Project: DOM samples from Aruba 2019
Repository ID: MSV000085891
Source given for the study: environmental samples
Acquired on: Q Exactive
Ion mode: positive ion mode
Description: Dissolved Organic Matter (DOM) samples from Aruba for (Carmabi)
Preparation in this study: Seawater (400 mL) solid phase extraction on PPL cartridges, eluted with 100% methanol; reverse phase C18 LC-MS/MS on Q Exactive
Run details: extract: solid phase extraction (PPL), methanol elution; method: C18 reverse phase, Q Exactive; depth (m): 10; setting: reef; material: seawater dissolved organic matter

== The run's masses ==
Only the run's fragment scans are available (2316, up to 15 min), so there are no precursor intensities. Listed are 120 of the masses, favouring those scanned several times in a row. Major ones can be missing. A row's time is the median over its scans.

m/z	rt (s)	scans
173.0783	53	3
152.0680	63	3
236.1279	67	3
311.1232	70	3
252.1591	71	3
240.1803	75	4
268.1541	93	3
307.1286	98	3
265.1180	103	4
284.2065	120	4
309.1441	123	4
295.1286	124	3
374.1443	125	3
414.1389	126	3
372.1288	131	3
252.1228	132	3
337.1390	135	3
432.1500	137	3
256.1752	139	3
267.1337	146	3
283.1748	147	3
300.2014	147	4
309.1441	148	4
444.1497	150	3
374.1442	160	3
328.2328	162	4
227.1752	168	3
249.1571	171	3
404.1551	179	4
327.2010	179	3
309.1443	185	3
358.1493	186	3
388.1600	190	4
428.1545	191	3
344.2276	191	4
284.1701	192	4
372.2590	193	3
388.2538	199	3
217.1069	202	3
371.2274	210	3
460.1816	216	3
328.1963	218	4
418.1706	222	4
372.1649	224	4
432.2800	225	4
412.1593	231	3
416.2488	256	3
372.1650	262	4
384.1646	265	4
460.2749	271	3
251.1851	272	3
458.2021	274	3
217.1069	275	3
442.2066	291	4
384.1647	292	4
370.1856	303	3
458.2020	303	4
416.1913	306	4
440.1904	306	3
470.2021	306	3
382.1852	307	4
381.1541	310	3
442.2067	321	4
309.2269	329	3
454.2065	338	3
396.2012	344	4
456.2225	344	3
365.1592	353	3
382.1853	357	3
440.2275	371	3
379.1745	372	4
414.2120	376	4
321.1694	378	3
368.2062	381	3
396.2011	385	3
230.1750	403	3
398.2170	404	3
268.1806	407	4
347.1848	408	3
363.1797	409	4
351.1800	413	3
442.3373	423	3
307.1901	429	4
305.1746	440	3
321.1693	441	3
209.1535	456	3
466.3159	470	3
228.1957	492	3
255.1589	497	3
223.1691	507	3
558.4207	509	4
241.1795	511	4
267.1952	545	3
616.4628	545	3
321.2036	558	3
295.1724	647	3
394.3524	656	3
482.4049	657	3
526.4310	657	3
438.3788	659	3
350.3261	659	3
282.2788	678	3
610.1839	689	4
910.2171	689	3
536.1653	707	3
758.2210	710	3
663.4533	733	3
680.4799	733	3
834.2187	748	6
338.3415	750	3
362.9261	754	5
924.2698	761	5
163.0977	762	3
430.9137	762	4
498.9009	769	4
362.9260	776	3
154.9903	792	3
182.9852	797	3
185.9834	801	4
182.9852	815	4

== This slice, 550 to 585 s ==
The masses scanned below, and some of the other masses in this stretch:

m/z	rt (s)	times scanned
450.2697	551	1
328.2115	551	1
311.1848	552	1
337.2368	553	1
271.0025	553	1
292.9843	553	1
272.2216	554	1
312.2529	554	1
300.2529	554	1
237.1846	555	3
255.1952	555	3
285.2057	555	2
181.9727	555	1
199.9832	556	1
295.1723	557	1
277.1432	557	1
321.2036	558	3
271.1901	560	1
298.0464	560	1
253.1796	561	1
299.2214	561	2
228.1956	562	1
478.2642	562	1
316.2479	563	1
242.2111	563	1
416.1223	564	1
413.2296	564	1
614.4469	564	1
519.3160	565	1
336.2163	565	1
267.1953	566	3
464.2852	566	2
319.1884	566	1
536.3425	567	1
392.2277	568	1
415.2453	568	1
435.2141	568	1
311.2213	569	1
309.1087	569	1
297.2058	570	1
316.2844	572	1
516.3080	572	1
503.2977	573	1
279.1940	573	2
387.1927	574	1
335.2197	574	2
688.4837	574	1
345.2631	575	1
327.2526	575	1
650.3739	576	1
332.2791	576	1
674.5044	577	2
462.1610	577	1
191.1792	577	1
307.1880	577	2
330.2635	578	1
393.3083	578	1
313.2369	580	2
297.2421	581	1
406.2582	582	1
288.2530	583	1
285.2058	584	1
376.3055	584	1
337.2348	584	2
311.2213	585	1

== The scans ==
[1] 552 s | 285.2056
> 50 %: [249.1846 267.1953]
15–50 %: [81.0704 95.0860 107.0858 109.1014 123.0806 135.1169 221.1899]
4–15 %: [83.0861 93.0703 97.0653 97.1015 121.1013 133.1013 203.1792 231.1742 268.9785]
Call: Ion formula C16H29O4+; adduct and structure open. (p = 1.00).
Peaks: 267.1953 = C16H27O3+ (H2O lost) | 249.1846 = C16H25O2+ (2 H2O lost) | 231.1742 = C16H23O+ (3 H2O lost) | 221.1899 = C15H25O+ (CH2O2 + H2O lost) | 203.1792 = C15H23+ | 135.1169 = C10H15+ | 133.1013 = C10H13+ | 123.0806 = C8H11O+ | 121.1013 = C9H13+ | 109.1014 = C8H13+ | 107.0858 = C8H11+ | 97.1015 = C7H13+ | 97.0653 = C6H9O+ | 95.0860 = C7H11+ | 93.0703 = C7H9+ | 83.0861 = C6H11+ | 81.0704 = C6H9+

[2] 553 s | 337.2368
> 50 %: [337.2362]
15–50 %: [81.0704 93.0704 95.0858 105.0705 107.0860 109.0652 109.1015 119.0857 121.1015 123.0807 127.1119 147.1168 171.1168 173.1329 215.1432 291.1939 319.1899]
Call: Ion formula C20H33O4+; adduct and structure open. (p = 1.00).
Peaks: 337.2362 = C20H33O4+ (precursor) | 173.1329 = C13H17+ | 171.1168 = C13H15+ | 147.1168 = C11H15+ | 127.1119 = C8H15O+ | 123.0807 = C8H11O+ | 121.1015 = C9H13+ | 119.0857 = C9H11+ | 109.1015 = C8H13+ | 109.0652 = C7H9O+ | 107.0860 = C8H11+ | 105.0705 = C8H9+ | 95.0858 = C7H11+ | 93.0704 = C7H9+ | 81.0704 = C6H9+

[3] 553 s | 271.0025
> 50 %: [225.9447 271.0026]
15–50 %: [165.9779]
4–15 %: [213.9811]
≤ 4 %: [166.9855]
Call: Reads as inorganic or metal-containing ion. (p = 0.80)

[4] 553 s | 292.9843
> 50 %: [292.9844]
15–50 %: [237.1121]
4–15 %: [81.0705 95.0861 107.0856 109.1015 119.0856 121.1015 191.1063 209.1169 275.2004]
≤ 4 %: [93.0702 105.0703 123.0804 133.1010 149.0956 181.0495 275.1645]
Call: No confident match or formula.

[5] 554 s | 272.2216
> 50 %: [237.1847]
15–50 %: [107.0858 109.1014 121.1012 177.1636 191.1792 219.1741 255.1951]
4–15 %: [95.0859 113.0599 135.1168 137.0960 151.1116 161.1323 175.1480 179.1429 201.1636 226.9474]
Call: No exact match. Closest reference: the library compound, C=CC(C)(O)CCC=C(C)C1CC=C(C)C(=O)O1 ([M+NH4]+ 268.1907), shifted by +4.0313 (+H4). Ion C15H30NO3+, neutral C15H26O3. The formula is firmer than the structure.
Peaks: 237.1847 = C15H25O2+ (H2O + NH3 lost) | 219.1741 = C15H23O+ (2 H2O + NH3 lost) | 201.1636 = C15H21+ | 191.1792 = C14H23+ | 177.1636 = C13H21+ | 175.1480 = C13H19+ | 161.1323 = C12H17+ | 137.0960 = C9H13O+ | 135.1168 = C10H15+ | 121.1012 = C9H13+ | 113.0599 = C6H9O2+ | 109.1014 = C8H13+ | 107.0858 = C8H11+ | 95.0859 = C7H11+

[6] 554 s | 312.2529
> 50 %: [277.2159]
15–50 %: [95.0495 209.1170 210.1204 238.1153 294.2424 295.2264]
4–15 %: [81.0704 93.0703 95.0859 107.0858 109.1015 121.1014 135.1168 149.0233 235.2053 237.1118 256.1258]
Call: Ion formula C18H34NO3+; adduct and structure open. (p = 0.99).
Peaks: 295.2264 = C18H31O3+ (NH3 lost) | 294.2424 = C18H32NO2+ (H2O lost) | 277.2159 = C18H29O2+ (H2O + NH3 lost) | 235.2053 = C16H27O+ (C2H7NO2 lost) | 135.1168 = C10H15+ | 121.1014 = C9H13+ | 109.1015 = C8H13+ | 107.0858 = C8H11+ | 95.0859 = C7H11+ | 95.0495 = C6H7O+ | 93.0703 = C7H9+ | 81.0704 = C6H9+

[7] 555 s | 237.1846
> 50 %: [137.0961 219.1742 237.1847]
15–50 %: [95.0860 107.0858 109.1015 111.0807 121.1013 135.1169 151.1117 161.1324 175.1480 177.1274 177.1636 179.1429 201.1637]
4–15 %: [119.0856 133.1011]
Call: Appears at about the same time as scan 5, and the two masses fit one molecule, C15H26O3, as [M+NH4]+ there and [M+H-H2O]+ here. The ion is then C15H25O2+.
Peaks: 237.1847 = C15H25O2+ (precursor) | 219.1742 = C15H23O+ (H2O lost) | 201.1637 = C15H21+ (2 H2O lost) | 179.1429 = C12H19O+ (C3H6O lost) | 177.1636 = C13H21+ (C2H4O2 lost) | 177.1274 = C12H17O+ (C3H8O lost) | 175.1480 = C13H19+ (C2H6O2 lost) | 161.1324 = C12H17+ (C3H8O2 lost) | 151.1117 = C10H15O+ (C5H10O lost) | 137.0961 = C9H13O+ | 135.1169 = C10H15+ | 133.1011 = C10H13+ | 121.1013 = C9H13+ | 119.0856 = C9H11+ | 111.0807 = C7H11O+ | 109.1015 = C8H13+ | 107.0858 = C8H11+ | 95.0860 = C7H11+

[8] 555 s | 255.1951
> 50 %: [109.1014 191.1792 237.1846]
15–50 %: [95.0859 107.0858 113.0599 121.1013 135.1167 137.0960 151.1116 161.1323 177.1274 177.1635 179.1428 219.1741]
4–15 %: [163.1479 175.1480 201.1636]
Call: Comes out with scan 5, and the two masses fit one molecule, C15H26O3, as [M+NH4]+ there and [M+H]+ here. That would make the ion C15H27O3+.
Peaks: 237.1846 = C15H25O2+ (H2O lost) | 219.1741 = C15H23O+ (2 H2O lost) | 201.1636 = C15H21+ (3 H2O lost) | 191.1792 = C14H23+ (CH2O2 + H2O lost) | 179.1428 = C12H19O+ (C3H8O2 lost) | 177.1635 = C13H21+ (C2H6O3 lost) | 177.1274 = C12H17O+ | 175.1480 = C13H19+ | 163.1479 = C12H19+ (C3H8O3 lost) | 161.1323 = C12H17+ | 151.1116 = C10H15O+ | 137.0960 = C9H13O+ | 135.1167 = C10H15+ | 121.1013 = C9H13+ | 113.0599 = C6H9O2+ | 109.1014 = C8H13+ | 107.0858 = C8H11+ | 95.0859 = C7H11+

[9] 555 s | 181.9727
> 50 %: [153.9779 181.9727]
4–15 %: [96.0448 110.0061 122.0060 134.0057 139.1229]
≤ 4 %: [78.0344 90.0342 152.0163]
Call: C7H4NOS2+; most likely C7H3NOS2 as [M+H]+. No structure assigned. (p = 0.78).
Peaks: 181.9727 = C7H4NOS2+ (precursor) | 153.9779 = C6H4NS2+ (CO lost) | 134.0057 = C7H4NS+ (OS lost) | 122.0060 = C6H4NS+ (COS lost) | 110.0061 = C5H4NS+ (C2OS lost)

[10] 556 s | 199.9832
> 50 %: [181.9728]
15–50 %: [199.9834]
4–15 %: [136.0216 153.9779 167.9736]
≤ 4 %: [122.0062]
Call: C7H6NO2S2+; most likely C7H5NO2S2 as [M+H]+. No structure assigned. (p = 0.92).
Peaks: 199.9834 = C7H6NO2S2+ (precursor) | 181.9728 = C7H4NOS2+ (H2O lost) | 153.9779 = C6H4NS2+ (CH2O2 lost) | 136.0216 = C7H6NS+ (O2S lost)
Possible structures for C7H5NO2S2 [M+H]+ (probability): 0.28 2,6-Pyridinedicarbothioic acid, O=C(S)c1cccc(C(O)=S)n1 | 0.72 none of these

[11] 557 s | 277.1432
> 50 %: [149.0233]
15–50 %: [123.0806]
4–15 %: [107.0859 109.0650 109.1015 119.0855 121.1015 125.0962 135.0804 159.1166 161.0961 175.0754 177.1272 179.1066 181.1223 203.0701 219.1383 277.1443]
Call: Ion formula C16H21O4+; adduct and structure open. (p = 1.00).
Peaks: 277.1443 = C16H21O4+ (precursor) | 219.1383 = C14H19O2+ (C2H2O2 lost) | 203.0701 = C12H11O3+ (C4H10O lost) | 181.1223 = C11H17O2+ (C5H4O2 lost) | 179.1066 = C11H15O2+ (C5H6O2 lost) | 177.1272 = C12H17O+ | 175.0754 = C11H11O2+ | 161.0961 = C11H13O+ | 159.1166 = C12H15+ | 149.0233 = C8H5O3+ | 135.0804 = C9H11O+ | 125.0962 = C8H13O+ | 123.0806 = C8H11O+ | 121.1015 = C9H13+ | 119.0855 = C9H11+ | 109.1015 = C8H13+ | 109.0650 = C7H9O+ | 107.0859 = C8H11+

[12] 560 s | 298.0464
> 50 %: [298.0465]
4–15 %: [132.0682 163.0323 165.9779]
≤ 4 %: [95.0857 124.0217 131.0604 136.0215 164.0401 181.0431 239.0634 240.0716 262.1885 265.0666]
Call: C15H12N3S2+; most likely C15H11N3S2 as [M+H]+. No structure assigned. (p = 0.91).
Peaks: 298.0465 = C15H12N3S2+ (precursor) | 265.0666 = C15H11N3S+• | 240.0716 = C14H12N2S+• | 239.0634 = C14H11N2S+ (CHNS lost) | 165.9779 = C7H4NS2+ | 164.0401 = C8H8N2S+• | 163.0323 = C8H7N2S+ | 136.0215 = C7H6NS+ | 132.0682 = C8H8N2+• | 131.0604 = C8H7N2+ | 124.0217 = C6H6NS+

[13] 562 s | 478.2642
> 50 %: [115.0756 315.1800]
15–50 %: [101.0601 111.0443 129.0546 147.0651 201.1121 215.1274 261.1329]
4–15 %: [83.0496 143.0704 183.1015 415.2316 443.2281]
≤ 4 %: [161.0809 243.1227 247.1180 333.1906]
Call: C22H40NO10+; most likely C22H36O10 as [M+NH4]+. No structure assigned. (p = 0.97).
Peaks: 443.2281 = C22H35O9+ (H2O + NH3 lost) | 315.1800 = C16H27O6+ | 261.1329 = C12H21O6+ | 215.1274 = C11H19O4+ | 201.1121 = C10H17O4+ | 183.1015 = C10H15O3+ | 147.0651 = C6H11O4+ | 143.0704 = C7H11O3+ | 129.0546 = C6H9O3+ | 115.0756 = C6H11O2+ | 111.0443 = C6H7O2+ | 101.0601 = C5H9O2+ | 83.0496 = C5H7O+

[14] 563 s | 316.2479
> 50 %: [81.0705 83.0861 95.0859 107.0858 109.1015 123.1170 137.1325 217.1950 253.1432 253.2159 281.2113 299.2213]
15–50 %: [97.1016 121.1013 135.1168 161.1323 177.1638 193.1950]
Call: Ion formula C17H34NO4+; adduct and structure open. (p = 1.00).
Peaks: 299.2213 = C17H31O4+ (NH3 lost) | 281.2113 = C17H29O3+ (H2O + NH3 lost) | 253.2159 = C16H29O2+ (CH5NO2 lost) | 217.1950 = C16H25+ | 193.1950 = C14H25+ | 161.1323 = C12H17+ | 137.1325 = C10H17+ | 135.1168 = C10H15+ | 123.1170 = C9H15+ | 121.1013 = C9H13+ | 109.1015 = C8H13+ | 107.0858 = C8H11+ | 97.1016 = C7H13+ | 95.0859 = C7H11+ | 83.0861 = C6H11+ | 81.0705 = C6H9+

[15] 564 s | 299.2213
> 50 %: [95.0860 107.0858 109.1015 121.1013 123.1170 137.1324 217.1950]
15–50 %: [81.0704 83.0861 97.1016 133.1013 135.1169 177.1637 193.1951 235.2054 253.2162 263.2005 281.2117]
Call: Ion formula C17H31O4+; adduct and structure open. (p = 1.00).
Peaks: 281.2117 = C17H29O3+ (H2O lost) | 263.2005 = C17H27O2+ (2 H2O lost) | 253.2162 = C16H29O2+ (CH2O2 lost) | 235.2054 = C16H27O+ (CH2O2 + H2O lost) | 217.1950 = C16H25+ | 193.1951 = C14H25+ | 177.1637 = C13H21+ | 137.1324 = C10H17+ | 135.1169 = C10H15+ | 133.1013 = C10H13+ | 123.1170 = C9H15+ | 121.1013 = C9H13+ | 109.1015 = C8H13+ | 107.0858 = C8H11+ | 97.1016 = C7H13+ | 95.0860 = C7H11+ | 83.0861 = C6H11+ | 81.0704 = C6H9+

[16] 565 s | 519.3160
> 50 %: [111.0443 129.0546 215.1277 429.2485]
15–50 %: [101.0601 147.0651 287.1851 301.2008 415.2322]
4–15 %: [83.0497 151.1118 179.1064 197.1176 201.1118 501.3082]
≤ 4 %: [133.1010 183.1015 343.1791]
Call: C26H47O10+; most likely C26H46O10 as [M+H]+. No structure assigned. (p = 0.94).
Peaks: 429.2485 = C22H37O8+ (C4H10O2 lost) | 415.2322 = C21H35O8+ | 301.2008 = C16H29O5+ | 287.1851 = C15H27O5+ | 215.1277 = C11H19O4+ | 201.1118 = C10H17O4+ | 197.1176 = C11H17O3+ | 179.1064 = C11H15O2+ | 151.1118 = C10H15O+ | 147.0651 = C6H11O4+ | 129.0546 = C6H9O3+ | 111.0443 = C6H7O2+ | 101.0601 = C5H9O2+ | 83.0497 = C5H7O+

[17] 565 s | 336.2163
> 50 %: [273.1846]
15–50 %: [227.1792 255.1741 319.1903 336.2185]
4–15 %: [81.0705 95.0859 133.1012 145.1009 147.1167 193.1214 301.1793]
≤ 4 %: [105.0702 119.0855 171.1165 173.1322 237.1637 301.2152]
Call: C19H30NO4+; most likely C19H26O4 as [M+NH4]+. No structure assigned. (p = 0.99).
Peaks: 336.2185 = C19H30NO4+ (precursor) | 319.1903 = C19H27O4+ (NH3 lost) | 301.1793 = C19H25O3+ (H2O + NH3 lost) | 273.1846 = C18H25O2+ (CH5NO2 lost) | 255.1741 = C18H23O+ | 227.1792 = C17H23+ | 147.1167 = C11H15+ | 145.1009 = C11H13+ | 133.1012 = C10H13+ | 95.0859 = C7H11+ | 81.0705 = C6H9+

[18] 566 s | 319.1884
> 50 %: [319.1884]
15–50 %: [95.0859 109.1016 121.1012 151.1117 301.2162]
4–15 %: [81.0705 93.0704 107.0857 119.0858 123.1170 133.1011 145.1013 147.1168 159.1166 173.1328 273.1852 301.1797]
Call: Ion formula C17H28NaO4+; adduct and structure open. Another ion of the same compound would help confirm this. (p = 0.93).
Peaks: 319.1884 = C17H28NaO4+ (precursor) | 173.1328 = C13H17+ | 159.1166 = C12H15+ | 151.1117 = C10H15O+ | 147.1168 = C11H15+ | 145.1013 = C11H13+ | 133.1011 = C10H13+ | 123.1170 = C9H15+ | 121.1012 = C9H13+ | 119.0858 = C9H11+ | 109.1016 = C8H13+ | 107.0857 = C8H11+ | 95.0859 = C7H11+ | 93.0704 = C7H9+ | 81.0705 = C6H9+

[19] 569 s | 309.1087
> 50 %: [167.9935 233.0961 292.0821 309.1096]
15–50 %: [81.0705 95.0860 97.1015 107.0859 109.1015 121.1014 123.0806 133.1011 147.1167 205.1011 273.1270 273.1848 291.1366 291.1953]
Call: Precursor loses NH3 to 292.0821. Small ions: 147.1167 C11H15+, 133.1011 C10H13+, 123.0806 C8H11O+, 121.1014 C9H13+, 109.1015 C8H13+, 107.0859 C8H11+, 97.1015 C7H13+, 95.0860 C7H11+.

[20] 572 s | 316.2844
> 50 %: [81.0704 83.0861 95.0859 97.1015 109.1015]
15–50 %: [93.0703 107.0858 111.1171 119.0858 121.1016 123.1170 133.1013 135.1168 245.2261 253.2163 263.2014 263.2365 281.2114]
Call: C18H38NO3+; most likely C18H34O3 as [M+NH4]+. No structure assigned. (p = 0.75).
Peaks: 263.2365 = C18H31O+ (2 H2O + NH3 lost) | 253.2163 = C16H29O2+ | 245.2261 = C18H29+ | 135.1168 = C10H15+ | 133.1013 = C10H13+ | 123.1170 = C9H15+ | 121.1016 = C9H13+ | 119.0858 = C9H11+ | 111.1171 = C8H15+ | 109.1015 = C8H13+ | 107.0858 = C8H11+ | 97.1015 = C7H13+ | 95.0859 = C7H11+ | 93.0703 = C7H9+ | 83.0861 = C6H11+ | 81.0704 = C6H9+

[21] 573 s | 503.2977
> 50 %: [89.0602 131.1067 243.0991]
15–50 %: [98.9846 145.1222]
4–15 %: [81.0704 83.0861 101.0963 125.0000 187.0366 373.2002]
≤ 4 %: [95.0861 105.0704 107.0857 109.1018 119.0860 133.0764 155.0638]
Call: C22H48O10P+; most likely C22H47O10P as [M+H]+. No structure assigned. (p = 0.89).
Peaks: 243.0991 = C8H20O6P+ | 187.0366 = C4H12O6P+ | 145.1222 = C8H17O2+ | 131.1067 = C7H15O2+ | 125.0000 = C2H6O4P+ | 101.0963 = C6H13O+ | 98.9846 = H4O4P+ | 89.0602 = C4H9O2+ | 83.0861 = C6H11+ | 81.0704 = C6H9+
Possible structures for C22H47O10P [M+H]+ (probability): 0.22 CCCCOCCOCCOP(=O)(OCCOCCOCCC)OCCOCCOCCC (in silico) | 0.78 none of these

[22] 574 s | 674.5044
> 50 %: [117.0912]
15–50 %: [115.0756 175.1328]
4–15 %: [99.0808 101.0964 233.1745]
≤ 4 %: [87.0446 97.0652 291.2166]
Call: [M+NH4]+ of C33H68O12, probably PPG (11), CC(O)COC(C)COC(C)COC(C)COC(C)COC(C)COC(C)COC(C)COC(C)COC(C)COC(C)CO. (p = 0.71).
Peaks: 233.1745 = C12H25O4+ | 175.1328 = C9H19O3+ | 117.0912 = C6H13O2+ | 115.0756 = C6H11O2+ | 101.0964 = C6H13O+ | 99.0808 = C6H11O+
Possible structures for C33H68O12 [M+NH4]+ (probability): 0.71 PPG (11), CC(O)COC(C)COC(C)COC(C)COC(C)COC(C)COC(C)COC(C)COC(C)COC(C)COC(C)CO | 0.29 none of these

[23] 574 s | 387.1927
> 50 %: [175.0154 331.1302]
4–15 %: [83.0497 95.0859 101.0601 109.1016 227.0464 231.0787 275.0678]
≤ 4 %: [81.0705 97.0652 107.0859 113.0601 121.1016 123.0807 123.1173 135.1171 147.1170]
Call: Ion formula probably C21H27N2O5+.

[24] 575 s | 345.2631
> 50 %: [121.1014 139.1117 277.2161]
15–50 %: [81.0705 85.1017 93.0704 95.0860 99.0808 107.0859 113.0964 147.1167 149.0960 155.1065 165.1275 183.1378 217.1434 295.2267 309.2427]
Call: A weak lead: FA 18:1;O3 methyl ester, C19H36O5, [M+H]+. (p = 0.53).
Peaks: 309.2427 = C19H33O3+ (2 H2O lost) | 295.2267 = C18H31O3+ | 277.2161 = C18H29O2+ | 217.1434 = C11H21O4+ | 183.1378 = C11H19O2+ | 165.1275 = C11H17O+ | 155.1065 = C9H15O2+ | 149.0960 = C10H13O+ | 147.1167 = C11H15+ | 139.1117 = C9H15O+ | 121.1014 = C9H13+ | 113.0964 = C7H13O+ | 107.0859 = C8H11+ | 99.0808 = C6H11O+ | 95.0860 = C7H11+ | 93.0704 = C7H9+ | 85.1017 = C6H13+ | 81.0705 = C6H9+

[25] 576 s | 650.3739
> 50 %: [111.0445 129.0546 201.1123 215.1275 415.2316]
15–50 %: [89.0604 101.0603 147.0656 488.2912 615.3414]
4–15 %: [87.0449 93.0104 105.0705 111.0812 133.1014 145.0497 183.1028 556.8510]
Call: C31H56NO13+; most likely C31H52O13 as [M+NH4]+. No structure assigned. (p = 0.92).
Peaks: 215.1275 = C11H19O4+ | 201.1123 = C10H17O4+ | 147.0656 = C6H11O4+ | 145.0497 = C6H9O4+ | 133.1014 = C10H13+ | 129.0546 = C6H9O3+ | 111.0812 = C7H11O+ | 111.0445 = C6H7O2+ | 105.0705 = C8H9+ | 101.0603 = C5H9O2+ | 89.0604 = C4H9O2+ | 87.0449 = C4H7O2+

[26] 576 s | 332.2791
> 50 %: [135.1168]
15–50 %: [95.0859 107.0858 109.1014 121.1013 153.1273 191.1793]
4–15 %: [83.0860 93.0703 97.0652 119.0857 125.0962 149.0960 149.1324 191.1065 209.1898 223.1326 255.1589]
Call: C18H38NO4+; most likely C18H34O4 as [M+NH4]+. No structure assigned. (p = 0.88).
Peaks: 153.1273 = C10H17O+ | 149.1324 = C11H17+ | 149.0960 = C10H13O+ | 135.1168 = C10H15+ | 125.0962 = C8H13O+ | 121.1013 = C9H13+ | 119.0857 = C9H11+ | 109.1014 = C8H13+ | 107.0858 = C8H11+ | 97.0652 = C6H9O+ | 95.0859 = C7H11+ | 93.0703 = C7H9+ | 83.0860 = C6H11+
Possible structures for C18H34O4 [M+NH4]+ (probability): 0.29 CC(C)CC(C)(C#CC(C)(CC(C)C)OCCO)OCCO | 0.71 none of these

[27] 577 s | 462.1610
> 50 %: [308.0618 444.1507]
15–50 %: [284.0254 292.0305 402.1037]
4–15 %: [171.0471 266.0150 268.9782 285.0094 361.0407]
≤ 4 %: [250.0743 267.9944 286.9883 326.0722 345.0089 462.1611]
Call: Precursor loses H2O to 444.1507. Tentative formulas, best first: C19H28NO12+, score 0.80; C22H29N3O4PS+, score 0.10. Assuming C19H28NO12+: assigned ions: 444.1507 C19H26NO11+, 402.1037 C16H20NO11+, 361.0407 C13H13O12+, 308.0618 C10H14NO10+, 292.0305 C9H10NO10+, 285.0094 C7H9O12+, 284.0254 C7H10NO11+, 266.0150 C7H8NO10+.

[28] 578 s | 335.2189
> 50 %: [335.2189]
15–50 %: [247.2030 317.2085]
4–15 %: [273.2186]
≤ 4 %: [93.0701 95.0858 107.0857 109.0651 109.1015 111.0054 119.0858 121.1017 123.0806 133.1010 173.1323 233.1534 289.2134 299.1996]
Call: C18H32NaO4+; most likely C18H32O4 as [M+Na]+. No structure assigned. (p = 0.93).
Peaks: 335.2189 = C18H32NaO4+ (precursor) | 317.2085 = C18H30NaO3+ (H2O lost) | 289.2134 = C17H30NaO2+ (CH2O2 lost) | 273.2186 = C17H30NaO+ (CH2O3 lost) | 247.2030 = C15H28NaO+ (C3H4O3 lost) | 233.1534 = C15H21O2+ | 173.1323 = C13H17+ | 133.1010 = C10H13+ | 123.0806 = C8H11O+ | 121.1017 = C9H13+ | 119.0858 = C9H11+ | 111.0054 = C3H4NaO3+ | 109.1015 = C8H13+ | 109.0651 = C7H9O+ | 107.0857 = C8H11+ | 95.0858 = C7H11+ | 93.0701 = C7H9+

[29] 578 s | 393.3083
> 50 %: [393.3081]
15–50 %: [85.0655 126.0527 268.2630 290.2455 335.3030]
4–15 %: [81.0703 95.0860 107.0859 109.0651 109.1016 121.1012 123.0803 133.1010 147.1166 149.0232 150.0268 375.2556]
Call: [M+Na]+ of C21H42N2O3; a weak lead is Myristamidopropyl betaine, CCCCCCCCCCCCCC(=O)NCCC[N+](C)(C)CC(=O)[O-] or something close to it. (p = 0.61).
Peaks: 393.3081 = C21H42N2NaO3+ (precursor) | 335.3030 = C19H40N2NaO+ (C2H2O2 lost) | 290.2455 = C17H33NNaO+ | 268.2630 = C17H34NO+ | 147.1166 = C11H15+ | 133.1010 = C10H13+ | 126.0527 = C4H9NNaO2+ | 123.0803 = C8H11O+ | 121.1012 = C9H13+ | 109.1016 = C8H13+ | 109.0651 = C7H9O+ | 107.0859 = C8H11+ | 95.0860 = C7H11+ | 85.0655 = C5H9O+ | 81.0703 = C6H9+

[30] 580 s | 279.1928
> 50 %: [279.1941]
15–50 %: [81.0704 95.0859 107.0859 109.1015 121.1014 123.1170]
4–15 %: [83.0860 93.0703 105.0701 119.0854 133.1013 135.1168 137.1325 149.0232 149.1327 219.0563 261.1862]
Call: Ion formula probably C15H28NaO3+. (p = 0.79).
Peaks: 279.1941 = C15H28NaO3+ (precursor) | 149.1327 = C11H17+ | 137.1325 = C10H17+ | 135.1168 = C10H15+ | 133.1013 = C10H13+ | 123.1170 = C9H15+ | 121.1014 = C9H13+ | 119.0854 = C9H11+ | 109.1015 = C8H13+ | 107.0859 = C8H11+ | 105.0701 = C8H9+ | 95.0859 = C7H11+ | 93.0703 = C7H9+ | 83.0860 = C6H11+ | 81.0704 = C6H9+

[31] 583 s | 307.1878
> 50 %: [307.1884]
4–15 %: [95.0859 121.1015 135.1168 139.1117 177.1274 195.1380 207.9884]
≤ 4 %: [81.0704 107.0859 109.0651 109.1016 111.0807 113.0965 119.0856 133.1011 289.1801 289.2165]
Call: C16H28NaO4+; most likely C16H28O4 as [M+Na]+. No structure assigned. (p = 0.78).
Peaks: 307.1884 = C16H28NaO4+ (precursor) | 195.1380 = C12H19O2+ | 177.1274 = C12H17O+ | 139.1117 = C9H15O+ | 135.1168 = C10H15+ | 133.1011 = C10H13+ | 121.1015 = C9H13+ | 119.0856 = C9H11+ | 113.0965 = C7H13O+ | 111.0807 = C7H11O+ | 109.1016 = C8H13+ | 109.0651 = C7H9O+ | 107.0859 = C8H11+ | 95.0859 = C7H11+ | 81.0704 = C6H9+

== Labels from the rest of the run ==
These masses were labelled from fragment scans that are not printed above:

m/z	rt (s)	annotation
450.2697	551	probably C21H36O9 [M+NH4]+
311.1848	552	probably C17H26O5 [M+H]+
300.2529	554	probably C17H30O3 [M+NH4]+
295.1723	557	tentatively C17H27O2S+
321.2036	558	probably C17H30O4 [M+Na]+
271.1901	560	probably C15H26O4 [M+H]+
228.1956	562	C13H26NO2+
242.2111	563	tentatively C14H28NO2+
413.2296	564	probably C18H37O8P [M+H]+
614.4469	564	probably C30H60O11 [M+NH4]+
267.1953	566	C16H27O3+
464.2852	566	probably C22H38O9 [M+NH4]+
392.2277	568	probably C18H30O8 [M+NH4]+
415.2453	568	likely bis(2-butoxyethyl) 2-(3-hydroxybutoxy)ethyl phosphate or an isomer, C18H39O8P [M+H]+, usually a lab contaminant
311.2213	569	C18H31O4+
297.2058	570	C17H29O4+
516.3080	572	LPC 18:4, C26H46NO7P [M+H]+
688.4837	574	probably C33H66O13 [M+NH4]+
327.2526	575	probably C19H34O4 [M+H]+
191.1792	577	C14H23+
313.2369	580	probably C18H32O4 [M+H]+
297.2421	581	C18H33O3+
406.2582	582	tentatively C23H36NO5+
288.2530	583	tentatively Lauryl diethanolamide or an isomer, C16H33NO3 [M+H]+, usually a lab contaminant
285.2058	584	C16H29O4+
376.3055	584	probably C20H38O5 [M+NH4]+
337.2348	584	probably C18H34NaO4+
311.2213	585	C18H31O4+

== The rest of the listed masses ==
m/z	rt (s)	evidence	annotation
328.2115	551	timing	probably [M+NH4]+ of the molecule that gives 311.1848 (C17H26O5)
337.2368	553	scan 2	C20H33O4+
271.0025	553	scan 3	probably an inorganic or metal-containing ion
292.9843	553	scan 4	unlabelled
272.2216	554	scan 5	probably C15H26O3 [M+NH4]+
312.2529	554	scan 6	C18H34NO3+
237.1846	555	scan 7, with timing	probably [M+H-H2O]+ of the molecule that gives 272.2216 (C15H26O3)
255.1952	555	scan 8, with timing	probably [M+H]+ of the molecule that gives 272.2216 (C15H26O3)
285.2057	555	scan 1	C16H29O4+
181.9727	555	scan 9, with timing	probably [M+H-H2O]+ of the molecule that gives 199.9832 (C7H5NO2S2)
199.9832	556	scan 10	probably C7H5NO2S2 [M+H]+
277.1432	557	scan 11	C16H21O4+
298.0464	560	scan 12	probably C15H11N3S2 [M+H]+
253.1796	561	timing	probably [M+H-H2O]+ of the molecule that gives 271.1901 (C15H26O4)
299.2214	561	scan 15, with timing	probably [M+H]+ of the molecule that gives 321.2036 (C17H30O4)
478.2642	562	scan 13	probably C22H36O10 [M+NH4]+
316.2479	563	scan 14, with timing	probably [M+NH4]+ of the molecule that gives 321.2036 (C17H30O4)
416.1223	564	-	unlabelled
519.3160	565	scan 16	probably C26H46O10 [M+H]+
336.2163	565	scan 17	probably C19H26O4 [M+NH4]+
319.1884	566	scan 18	probably C17H28NaO4+
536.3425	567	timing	probably [M+NH4]+ of the molecule that gives 519.3160 (C26H46O10)
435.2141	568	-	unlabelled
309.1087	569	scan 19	unlabelled
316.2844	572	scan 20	probably C18H34O3 [M+NH4]+
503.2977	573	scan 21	probably C22H47O10P [M+H]+
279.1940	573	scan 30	tentatively C15H28NaO3+
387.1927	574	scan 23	tentatively C21H27N2O5+
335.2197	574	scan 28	probably C18H32O4 [M+Na]+
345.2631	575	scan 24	tentatively FA 18:1;O3 methyl ester, C19H36O5 [M+H]+
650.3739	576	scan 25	probably C31H52O13 [M+NH4]+
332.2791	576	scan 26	probably C18H34O4 [M+NH4]+
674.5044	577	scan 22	likely PPG (11), C33H68O12 [M+NH4]+, usually a lab contaminant
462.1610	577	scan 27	unlabelled
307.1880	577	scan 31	probably C16H28O4 [M+Na]+
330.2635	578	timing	probably [M+NH4]+ of the molecule that gives 335.2197 (C18H32O4)
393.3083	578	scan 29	tentatively Myristamidopropyl betaine or an isomer, C21H42N2O3 [M+Na]+, usually a lab contaminant

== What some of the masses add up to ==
- At 552 s, 2 masses probably come from one molecule, C17H26O5: 311.1848 [M+H]+ and 328.2115 [M+NH4]+.
- At 554 s, 3 masses probably come from one molecule, C15H26O3: 272.2216 [M+NH4]+, 255.1952 [M+H]+ and 237.1846 [M+H-H2O]+.
- At 556 s, 2 masses probably come from one molecule, C7H5NO2S2: 199.9832 [M+H]+ and 181.9727 [M+H-H2O]+.
- At 558 s, 3 masses probably come from one molecule, C17H30O4: 321.2036 [M+Na]+, 299.2214 [M+H]+ and 316.2479 [M+NH4]+.
- At 560 s, 2 masses probably come from one molecule, C15H26O4: 271.1901 [M+H]+ and 253.1796 [M+H-H2O]+.
- At 565 s, 2 masses probably come from one molecule, C26H46O10: 519.3160 [M+H]+ and 536.3425 [M+NH4]+.
- At 574 s, 2 masses probably come from one molecule, C18H32O4: 335.2197 [M+Na]+ and 330.2635 [M+NH4]+.